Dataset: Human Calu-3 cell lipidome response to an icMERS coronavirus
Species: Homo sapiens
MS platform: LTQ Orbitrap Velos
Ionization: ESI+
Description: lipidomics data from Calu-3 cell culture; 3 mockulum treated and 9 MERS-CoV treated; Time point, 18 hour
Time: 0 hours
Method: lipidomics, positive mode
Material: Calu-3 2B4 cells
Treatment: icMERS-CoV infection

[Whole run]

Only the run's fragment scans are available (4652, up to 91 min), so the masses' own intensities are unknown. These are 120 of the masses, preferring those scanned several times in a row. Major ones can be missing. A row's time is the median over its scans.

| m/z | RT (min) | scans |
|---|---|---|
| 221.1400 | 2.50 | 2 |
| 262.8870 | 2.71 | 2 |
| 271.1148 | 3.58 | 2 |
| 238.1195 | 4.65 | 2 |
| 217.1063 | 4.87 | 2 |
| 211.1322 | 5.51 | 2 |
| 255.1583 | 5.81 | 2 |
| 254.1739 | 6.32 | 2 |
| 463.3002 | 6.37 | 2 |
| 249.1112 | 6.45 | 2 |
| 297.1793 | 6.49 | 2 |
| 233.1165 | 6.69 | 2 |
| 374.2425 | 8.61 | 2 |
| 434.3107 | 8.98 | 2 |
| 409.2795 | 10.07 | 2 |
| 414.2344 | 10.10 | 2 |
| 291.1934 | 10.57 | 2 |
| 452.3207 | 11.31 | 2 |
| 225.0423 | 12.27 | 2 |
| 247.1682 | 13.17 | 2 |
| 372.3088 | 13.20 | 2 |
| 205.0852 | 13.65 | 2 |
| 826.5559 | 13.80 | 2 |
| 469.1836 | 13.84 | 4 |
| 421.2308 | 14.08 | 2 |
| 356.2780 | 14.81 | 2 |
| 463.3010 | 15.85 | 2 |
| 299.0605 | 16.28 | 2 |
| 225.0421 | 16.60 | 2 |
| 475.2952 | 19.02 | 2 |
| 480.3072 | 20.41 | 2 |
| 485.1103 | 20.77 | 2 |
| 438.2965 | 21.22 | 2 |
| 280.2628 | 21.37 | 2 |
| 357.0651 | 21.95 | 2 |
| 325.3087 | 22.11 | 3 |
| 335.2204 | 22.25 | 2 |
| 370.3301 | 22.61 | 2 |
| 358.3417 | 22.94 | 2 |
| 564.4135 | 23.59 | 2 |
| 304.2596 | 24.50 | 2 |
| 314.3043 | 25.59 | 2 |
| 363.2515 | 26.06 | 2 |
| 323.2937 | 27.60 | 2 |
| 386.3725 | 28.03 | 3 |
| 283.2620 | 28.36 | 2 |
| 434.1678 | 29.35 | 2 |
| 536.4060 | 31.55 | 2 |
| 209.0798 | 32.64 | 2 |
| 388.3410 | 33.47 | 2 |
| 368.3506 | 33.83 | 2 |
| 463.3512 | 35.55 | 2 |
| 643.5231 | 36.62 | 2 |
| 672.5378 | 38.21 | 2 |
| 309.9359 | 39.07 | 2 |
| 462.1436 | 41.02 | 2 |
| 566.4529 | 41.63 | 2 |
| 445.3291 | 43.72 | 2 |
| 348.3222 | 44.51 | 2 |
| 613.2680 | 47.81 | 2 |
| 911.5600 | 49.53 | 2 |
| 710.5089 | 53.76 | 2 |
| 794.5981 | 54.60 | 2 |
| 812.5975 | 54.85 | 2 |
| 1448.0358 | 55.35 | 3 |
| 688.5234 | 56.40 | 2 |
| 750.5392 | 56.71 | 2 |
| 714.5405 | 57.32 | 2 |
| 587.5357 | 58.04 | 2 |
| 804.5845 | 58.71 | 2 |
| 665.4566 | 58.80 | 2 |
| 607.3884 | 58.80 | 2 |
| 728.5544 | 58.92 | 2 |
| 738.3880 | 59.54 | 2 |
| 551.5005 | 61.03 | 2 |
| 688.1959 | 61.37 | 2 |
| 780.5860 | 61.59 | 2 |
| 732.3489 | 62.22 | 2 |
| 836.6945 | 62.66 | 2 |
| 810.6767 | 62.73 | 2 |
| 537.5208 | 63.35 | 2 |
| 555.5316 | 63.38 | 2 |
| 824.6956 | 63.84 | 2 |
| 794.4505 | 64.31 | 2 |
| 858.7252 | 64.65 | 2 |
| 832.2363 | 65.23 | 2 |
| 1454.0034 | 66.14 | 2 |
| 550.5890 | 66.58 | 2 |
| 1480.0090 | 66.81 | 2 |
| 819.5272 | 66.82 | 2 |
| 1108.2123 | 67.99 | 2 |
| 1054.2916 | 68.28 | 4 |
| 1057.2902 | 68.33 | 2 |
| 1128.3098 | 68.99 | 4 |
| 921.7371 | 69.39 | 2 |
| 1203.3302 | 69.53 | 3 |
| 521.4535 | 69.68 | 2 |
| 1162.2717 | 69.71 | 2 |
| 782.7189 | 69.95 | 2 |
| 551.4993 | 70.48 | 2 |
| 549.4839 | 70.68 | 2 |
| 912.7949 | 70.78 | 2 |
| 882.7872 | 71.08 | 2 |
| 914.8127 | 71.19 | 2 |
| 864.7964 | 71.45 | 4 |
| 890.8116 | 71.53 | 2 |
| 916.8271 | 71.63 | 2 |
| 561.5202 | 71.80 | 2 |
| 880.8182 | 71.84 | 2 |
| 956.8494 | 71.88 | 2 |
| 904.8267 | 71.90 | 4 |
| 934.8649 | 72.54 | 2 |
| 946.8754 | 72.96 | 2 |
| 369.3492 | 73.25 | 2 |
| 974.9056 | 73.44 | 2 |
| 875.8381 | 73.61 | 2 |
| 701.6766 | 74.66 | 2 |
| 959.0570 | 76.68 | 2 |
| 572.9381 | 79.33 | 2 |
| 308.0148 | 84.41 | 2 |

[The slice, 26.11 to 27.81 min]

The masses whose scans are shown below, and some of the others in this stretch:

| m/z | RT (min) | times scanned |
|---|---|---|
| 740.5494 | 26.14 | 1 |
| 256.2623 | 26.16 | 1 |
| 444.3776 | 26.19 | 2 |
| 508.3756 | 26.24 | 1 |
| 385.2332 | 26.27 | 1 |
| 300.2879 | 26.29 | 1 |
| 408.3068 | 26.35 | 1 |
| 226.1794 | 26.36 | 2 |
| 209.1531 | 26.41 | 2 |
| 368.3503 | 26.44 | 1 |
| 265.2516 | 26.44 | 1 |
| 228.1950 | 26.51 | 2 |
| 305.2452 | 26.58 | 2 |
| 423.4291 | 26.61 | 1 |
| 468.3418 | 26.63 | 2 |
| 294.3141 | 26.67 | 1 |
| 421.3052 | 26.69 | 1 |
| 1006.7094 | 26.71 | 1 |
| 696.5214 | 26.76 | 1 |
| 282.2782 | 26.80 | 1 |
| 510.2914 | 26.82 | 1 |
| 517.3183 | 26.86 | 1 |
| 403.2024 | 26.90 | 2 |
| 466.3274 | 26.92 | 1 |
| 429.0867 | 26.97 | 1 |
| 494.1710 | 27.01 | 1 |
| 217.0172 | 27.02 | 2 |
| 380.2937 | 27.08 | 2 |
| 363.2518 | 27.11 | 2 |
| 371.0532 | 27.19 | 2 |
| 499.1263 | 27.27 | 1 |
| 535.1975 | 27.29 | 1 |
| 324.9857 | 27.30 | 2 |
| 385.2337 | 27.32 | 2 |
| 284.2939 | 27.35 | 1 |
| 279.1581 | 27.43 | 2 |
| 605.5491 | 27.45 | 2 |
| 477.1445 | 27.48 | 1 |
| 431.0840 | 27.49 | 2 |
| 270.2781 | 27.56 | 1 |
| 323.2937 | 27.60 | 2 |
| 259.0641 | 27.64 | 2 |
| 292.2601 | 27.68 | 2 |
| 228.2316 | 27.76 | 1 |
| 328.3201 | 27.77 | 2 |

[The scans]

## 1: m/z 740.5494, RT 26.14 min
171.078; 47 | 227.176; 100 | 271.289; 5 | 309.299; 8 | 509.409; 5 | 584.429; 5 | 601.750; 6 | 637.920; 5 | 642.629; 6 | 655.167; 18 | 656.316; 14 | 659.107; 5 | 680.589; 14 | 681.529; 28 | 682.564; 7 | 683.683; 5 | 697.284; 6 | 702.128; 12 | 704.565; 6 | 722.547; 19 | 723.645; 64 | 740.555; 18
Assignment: The ion is C38H78NO12+. This scan alone may not settle the call. Some main peaks are unassigned, so the spectrum may be mixed.

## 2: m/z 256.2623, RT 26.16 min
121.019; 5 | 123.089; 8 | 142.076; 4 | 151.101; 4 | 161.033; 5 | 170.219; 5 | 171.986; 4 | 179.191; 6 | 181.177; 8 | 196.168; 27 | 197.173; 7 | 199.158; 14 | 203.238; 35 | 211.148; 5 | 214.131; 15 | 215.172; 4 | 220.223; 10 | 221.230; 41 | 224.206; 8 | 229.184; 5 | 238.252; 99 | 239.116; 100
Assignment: Tentative composition C16H34NO+. Some main peaks are unassigned, so the spectrum may be mixed.

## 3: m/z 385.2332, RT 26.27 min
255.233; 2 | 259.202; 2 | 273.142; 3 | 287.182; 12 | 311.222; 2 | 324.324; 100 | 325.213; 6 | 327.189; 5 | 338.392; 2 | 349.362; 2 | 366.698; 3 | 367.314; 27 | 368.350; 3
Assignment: The ion is C22H34NaO4+. This scan alone may not settle the call. Some main peaks are unassigned, so the spectrum may be mixed.

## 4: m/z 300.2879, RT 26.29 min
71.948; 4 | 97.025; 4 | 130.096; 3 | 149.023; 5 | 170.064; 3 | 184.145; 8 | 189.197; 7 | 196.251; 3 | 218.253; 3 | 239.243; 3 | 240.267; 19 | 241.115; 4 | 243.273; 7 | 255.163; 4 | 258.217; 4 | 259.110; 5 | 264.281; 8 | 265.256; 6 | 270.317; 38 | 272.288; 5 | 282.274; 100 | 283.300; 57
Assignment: The ion is C18H38NO2+.

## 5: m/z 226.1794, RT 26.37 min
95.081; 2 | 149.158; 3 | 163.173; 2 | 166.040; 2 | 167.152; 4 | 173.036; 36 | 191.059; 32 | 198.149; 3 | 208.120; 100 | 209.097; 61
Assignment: The ion is C13H24NO2+. This scan alone may not settle the call. Some main peaks are unassigned, so the spectrum may be mixed.

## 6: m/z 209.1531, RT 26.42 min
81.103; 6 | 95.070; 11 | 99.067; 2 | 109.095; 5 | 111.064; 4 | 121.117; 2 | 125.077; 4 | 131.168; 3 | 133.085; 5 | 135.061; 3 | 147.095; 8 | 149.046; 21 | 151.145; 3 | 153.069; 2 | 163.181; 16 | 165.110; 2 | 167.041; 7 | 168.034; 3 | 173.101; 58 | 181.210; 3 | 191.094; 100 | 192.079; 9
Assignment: The ion is C13H21O2+. This scan alone may not settle the call. Some main peaks are unassigned, so the spectrum may be mixed.

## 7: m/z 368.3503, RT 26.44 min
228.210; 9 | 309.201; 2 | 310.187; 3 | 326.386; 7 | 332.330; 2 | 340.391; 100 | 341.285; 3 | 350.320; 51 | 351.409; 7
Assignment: Tentative composition C23H46NO2+. This scan alone may not settle the call. Some main peaks are unassigned, so the spectrum may be mixed.

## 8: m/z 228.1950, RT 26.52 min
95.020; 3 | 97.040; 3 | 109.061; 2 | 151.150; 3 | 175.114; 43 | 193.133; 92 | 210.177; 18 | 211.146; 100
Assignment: Tentative composition C13H26NO2+. This scan alone may not settle the call. Some main peaks are unassigned, so the spectrum may be mixed.

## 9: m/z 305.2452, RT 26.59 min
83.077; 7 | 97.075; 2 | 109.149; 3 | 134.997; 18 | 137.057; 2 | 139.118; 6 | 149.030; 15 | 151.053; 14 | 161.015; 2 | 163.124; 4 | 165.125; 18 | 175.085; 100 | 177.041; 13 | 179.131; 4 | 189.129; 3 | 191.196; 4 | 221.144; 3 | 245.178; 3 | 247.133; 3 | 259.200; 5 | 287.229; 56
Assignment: The ion is C20H33O2+. This scan alone may not settle the call. Some main peaks are unassigned, so the spectrum may be mixed.

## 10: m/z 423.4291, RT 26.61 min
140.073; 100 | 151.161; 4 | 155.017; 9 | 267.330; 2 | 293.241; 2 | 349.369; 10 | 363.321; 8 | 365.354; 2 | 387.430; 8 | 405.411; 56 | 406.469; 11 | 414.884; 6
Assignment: Tentative composition C27H55N2O+. This scan alone may not settle the call. Some main peaks are unassigned, so the spectrum may be mixed.

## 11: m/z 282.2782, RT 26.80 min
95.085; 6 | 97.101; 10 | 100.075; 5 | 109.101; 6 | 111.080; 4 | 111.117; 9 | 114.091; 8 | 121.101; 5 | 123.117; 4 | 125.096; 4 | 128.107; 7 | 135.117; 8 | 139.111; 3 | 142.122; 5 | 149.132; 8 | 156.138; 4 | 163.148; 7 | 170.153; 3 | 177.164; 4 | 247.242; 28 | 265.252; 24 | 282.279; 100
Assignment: Tentatively the lipid FA 18:1 amide (C18H35NO, [M+H]+). Estimated probability 0.61.
Peak assignments:
- 95.085: C7H11+
- 97.101: C7H13+
- 100.075: C5H10NO+
- 109.101: C8H13+
- 111.080: C7H11O+
- 111.117: C8H15+
- 114.091: C6H12NO+
- 121.101: C9H13+
- 123.117: C9H15+
- 125.096: C8H13O+
- 128.107: C7H14NO+
- 135.117: C10H15+
- 139.111: C9H15O+
- 142.122: C8H16NO+
- 149.132: C11H17+
- 156.138: C9H18NO+
- 170.153: C10H20NO+
- 247.242: C18H31+ loss of H2O + NH3
- 265.252: C18H33O+ loss of NH3
- 282.279: C18H36NO+ precursor

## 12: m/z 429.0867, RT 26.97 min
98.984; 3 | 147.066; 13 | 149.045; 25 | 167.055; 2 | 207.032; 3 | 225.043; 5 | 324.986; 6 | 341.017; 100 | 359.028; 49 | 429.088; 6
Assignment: Reads as siloxane background ion. Estimated probability 0.95.

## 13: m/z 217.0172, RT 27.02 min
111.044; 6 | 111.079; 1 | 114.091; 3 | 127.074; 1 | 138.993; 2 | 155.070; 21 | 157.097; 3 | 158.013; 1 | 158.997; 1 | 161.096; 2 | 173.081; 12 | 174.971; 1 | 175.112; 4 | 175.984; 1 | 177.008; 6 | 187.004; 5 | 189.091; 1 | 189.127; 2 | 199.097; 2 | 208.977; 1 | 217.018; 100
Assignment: Not annotated.

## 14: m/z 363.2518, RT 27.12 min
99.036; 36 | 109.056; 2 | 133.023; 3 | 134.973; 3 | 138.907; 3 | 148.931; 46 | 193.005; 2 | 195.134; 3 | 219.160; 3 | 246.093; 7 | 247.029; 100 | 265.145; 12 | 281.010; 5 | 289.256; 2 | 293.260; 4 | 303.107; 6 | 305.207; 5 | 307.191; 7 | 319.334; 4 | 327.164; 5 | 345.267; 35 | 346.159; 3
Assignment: The ion is C22H35O4+. This scan alone may not settle the call. Some main peaks are unassigned, so the spectrum may be mixed.

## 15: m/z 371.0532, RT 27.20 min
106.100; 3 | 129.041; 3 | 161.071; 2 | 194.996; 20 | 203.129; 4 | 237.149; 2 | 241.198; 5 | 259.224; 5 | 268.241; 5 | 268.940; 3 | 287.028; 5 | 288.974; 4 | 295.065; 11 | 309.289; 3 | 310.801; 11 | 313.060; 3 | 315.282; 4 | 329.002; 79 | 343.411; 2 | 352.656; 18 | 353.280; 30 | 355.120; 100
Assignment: Reads as metal adduct ion. This scan alone may not settle the call. Estimated probability 0.54.

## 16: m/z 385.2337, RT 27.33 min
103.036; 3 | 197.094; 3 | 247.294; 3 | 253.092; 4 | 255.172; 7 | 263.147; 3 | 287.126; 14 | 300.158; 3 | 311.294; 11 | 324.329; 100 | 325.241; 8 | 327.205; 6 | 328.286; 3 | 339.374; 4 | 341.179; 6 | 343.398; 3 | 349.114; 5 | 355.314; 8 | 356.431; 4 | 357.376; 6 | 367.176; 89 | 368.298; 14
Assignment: The ion is C22H34NaO4+. This scan alone may not settle the call.

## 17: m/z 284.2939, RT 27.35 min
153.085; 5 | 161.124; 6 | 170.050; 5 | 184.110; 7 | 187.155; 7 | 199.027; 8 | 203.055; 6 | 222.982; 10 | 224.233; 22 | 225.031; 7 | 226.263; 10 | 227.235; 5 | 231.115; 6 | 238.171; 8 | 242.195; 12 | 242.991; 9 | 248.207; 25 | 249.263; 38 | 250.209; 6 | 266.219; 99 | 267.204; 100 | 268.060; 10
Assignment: Tentative composition C18H38NO+. Some main peaks are unassigned, so the spectrum may be mixed.

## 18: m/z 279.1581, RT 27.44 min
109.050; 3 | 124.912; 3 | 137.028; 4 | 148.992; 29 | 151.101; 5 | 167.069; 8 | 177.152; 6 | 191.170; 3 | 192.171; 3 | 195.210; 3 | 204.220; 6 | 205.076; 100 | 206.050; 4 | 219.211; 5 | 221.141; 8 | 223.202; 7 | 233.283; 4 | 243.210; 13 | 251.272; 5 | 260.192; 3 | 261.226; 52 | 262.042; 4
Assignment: The ion is C16H23O4+. This scan alone may not settle the call. Some main peaks are unassigned, so the spectrum may be mixed.

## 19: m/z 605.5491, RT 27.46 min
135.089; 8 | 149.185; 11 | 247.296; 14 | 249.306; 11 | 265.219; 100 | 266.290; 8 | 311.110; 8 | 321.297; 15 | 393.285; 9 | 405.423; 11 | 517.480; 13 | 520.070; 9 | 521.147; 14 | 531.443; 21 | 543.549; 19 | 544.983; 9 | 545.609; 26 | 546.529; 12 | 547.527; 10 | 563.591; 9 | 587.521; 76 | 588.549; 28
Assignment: Tentative composition C39H73O4+. This scan alone may not settle the call.

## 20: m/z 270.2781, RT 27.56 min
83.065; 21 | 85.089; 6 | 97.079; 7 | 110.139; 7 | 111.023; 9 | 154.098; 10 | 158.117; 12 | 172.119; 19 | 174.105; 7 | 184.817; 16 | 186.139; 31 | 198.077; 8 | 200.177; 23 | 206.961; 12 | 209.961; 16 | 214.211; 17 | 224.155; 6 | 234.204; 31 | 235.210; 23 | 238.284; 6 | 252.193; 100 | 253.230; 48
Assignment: Tentative composition C17H36NO+. Some main peaks are unassigned, so the spectrum may be mixed.

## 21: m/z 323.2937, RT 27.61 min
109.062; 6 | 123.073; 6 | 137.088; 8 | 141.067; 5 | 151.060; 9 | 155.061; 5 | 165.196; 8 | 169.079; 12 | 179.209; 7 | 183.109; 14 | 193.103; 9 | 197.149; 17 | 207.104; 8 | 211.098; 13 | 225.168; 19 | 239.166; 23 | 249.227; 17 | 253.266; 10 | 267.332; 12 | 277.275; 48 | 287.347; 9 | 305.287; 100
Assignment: Tentative composition C21H39O2+. This scan alone may not settle the call. Some main peaks are unassigned, so the spectrum may be mixed.

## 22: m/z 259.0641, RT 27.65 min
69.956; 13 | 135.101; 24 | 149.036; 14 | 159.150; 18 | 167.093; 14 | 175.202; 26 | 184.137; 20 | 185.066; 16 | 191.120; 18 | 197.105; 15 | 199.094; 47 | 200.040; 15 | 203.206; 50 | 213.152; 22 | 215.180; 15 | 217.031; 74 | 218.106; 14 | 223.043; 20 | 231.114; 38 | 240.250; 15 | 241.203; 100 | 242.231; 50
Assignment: Losses from the precursor: 2 H2O to 223.043, C2H2O3 to 185.066.

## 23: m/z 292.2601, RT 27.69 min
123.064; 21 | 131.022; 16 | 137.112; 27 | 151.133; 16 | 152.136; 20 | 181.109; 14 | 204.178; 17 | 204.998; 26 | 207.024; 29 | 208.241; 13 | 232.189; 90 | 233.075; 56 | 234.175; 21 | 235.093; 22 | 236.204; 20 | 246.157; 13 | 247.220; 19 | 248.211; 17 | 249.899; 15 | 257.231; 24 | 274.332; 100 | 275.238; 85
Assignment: Tentative composition C17H35NNaO+. This ion alone may not settle the call. Some main peaks are unassigned, so the spectrum may be mixed.

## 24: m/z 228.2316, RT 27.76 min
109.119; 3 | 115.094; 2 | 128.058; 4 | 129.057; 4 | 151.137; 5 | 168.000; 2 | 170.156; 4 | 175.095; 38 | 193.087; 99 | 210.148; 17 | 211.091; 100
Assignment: Tentative composition C14H30NO+. This scan alone may not settle the call. Some main peaks are unassigned, so the spectrum may be mixed.

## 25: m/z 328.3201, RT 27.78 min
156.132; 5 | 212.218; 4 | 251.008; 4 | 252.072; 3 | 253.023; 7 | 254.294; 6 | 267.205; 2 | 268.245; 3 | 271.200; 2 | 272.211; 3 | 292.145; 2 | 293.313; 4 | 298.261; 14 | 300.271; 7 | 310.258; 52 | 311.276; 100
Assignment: Tentative composition C20H42NO2+. Some main peaks are unassigned, so the spectrum may be mixed.

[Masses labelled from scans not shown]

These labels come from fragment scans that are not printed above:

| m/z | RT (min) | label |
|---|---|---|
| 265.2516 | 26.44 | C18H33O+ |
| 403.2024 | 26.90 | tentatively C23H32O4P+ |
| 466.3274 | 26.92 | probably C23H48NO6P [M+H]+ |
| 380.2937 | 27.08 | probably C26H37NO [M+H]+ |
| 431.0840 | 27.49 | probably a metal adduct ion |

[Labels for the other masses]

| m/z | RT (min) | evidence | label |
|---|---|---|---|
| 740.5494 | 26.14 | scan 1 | probably C38H78NO12+ (the spectrum may be mixed) |
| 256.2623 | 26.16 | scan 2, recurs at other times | tentatively C16H34NO+ (the spectrum may be mixed) (perhaps background, or a peak's tail) |
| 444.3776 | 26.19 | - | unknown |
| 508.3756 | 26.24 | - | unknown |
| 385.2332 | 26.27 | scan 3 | probably C22H34NaO4+ (the spectrum may be mixed) |
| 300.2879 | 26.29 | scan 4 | probably C18H38NO2+ |
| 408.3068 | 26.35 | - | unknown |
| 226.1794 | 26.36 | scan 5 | probably C13H24NO2+ (the spectrum may be mixed) |
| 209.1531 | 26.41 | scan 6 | probably C13H21O2+ (the spectrum may be mixed) |
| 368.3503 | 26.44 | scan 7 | tentatively C23H46NO2+ (the spectrum may be mixed) |
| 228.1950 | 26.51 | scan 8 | tentatively C13H26NO2+ (the spectrum may be mixed) |
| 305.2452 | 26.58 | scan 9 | probably C20H33O2+ (the spectrum may be mixed) |
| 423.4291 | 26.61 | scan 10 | tentatively C27H55N2O+ (the spectrum may be mixed) |
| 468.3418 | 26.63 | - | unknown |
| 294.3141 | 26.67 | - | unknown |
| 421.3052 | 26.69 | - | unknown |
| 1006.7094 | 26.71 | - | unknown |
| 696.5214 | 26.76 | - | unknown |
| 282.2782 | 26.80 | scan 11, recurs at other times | tentatively FA 18:1 amide, C18H35NO [M+H]+, usually a lab contaminant (perhaps background, or a peak's tail) |
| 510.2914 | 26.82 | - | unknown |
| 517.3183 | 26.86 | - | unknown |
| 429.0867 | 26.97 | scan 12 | probably a siloxane background ion |
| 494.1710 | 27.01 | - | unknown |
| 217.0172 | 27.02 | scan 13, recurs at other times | unknown (perhaps background, or a peak's tail) |
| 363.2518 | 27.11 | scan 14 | probably C22H35O4+ (the spectrum may be mixed) |
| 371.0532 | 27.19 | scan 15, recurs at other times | probably a metal adduct ion (perhaps background, or a peak's tail) |
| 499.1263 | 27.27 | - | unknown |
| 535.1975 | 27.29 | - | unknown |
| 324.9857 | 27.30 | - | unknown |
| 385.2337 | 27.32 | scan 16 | probably C22H34NaO4+ |
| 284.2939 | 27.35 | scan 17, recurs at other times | tentatively C18H38NO+ (the spectrum may be mixed) (perhaps background, or a peak's tail) |
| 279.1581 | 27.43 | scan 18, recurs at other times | probably C16H23O4+ (the spectrum may be mixed) (perhaps background, or a peak's tail) |
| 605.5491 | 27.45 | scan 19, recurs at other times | tentatively C39H73O4+ (perhaps background, or a peak's tail) |
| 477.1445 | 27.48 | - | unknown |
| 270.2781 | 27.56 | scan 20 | tentatively C17H36NO+ (the spectrum may be mixed) |
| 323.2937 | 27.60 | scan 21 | tentatively C21H39O2+ (the spectrum may be mixed) |
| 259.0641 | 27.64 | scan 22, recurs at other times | unknown (perhaps background, or a peak's tail) |
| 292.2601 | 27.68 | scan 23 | tentatively C17H35NNaO+ (the spectrum may be mixed) |
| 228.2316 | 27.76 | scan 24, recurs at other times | tentatively C14H30NO+ (the spectrum may be mixed) (perhaps background, or a peak's tail) |
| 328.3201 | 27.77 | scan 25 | tentatively C20H42NO2+ (the spectrum may be mixed) |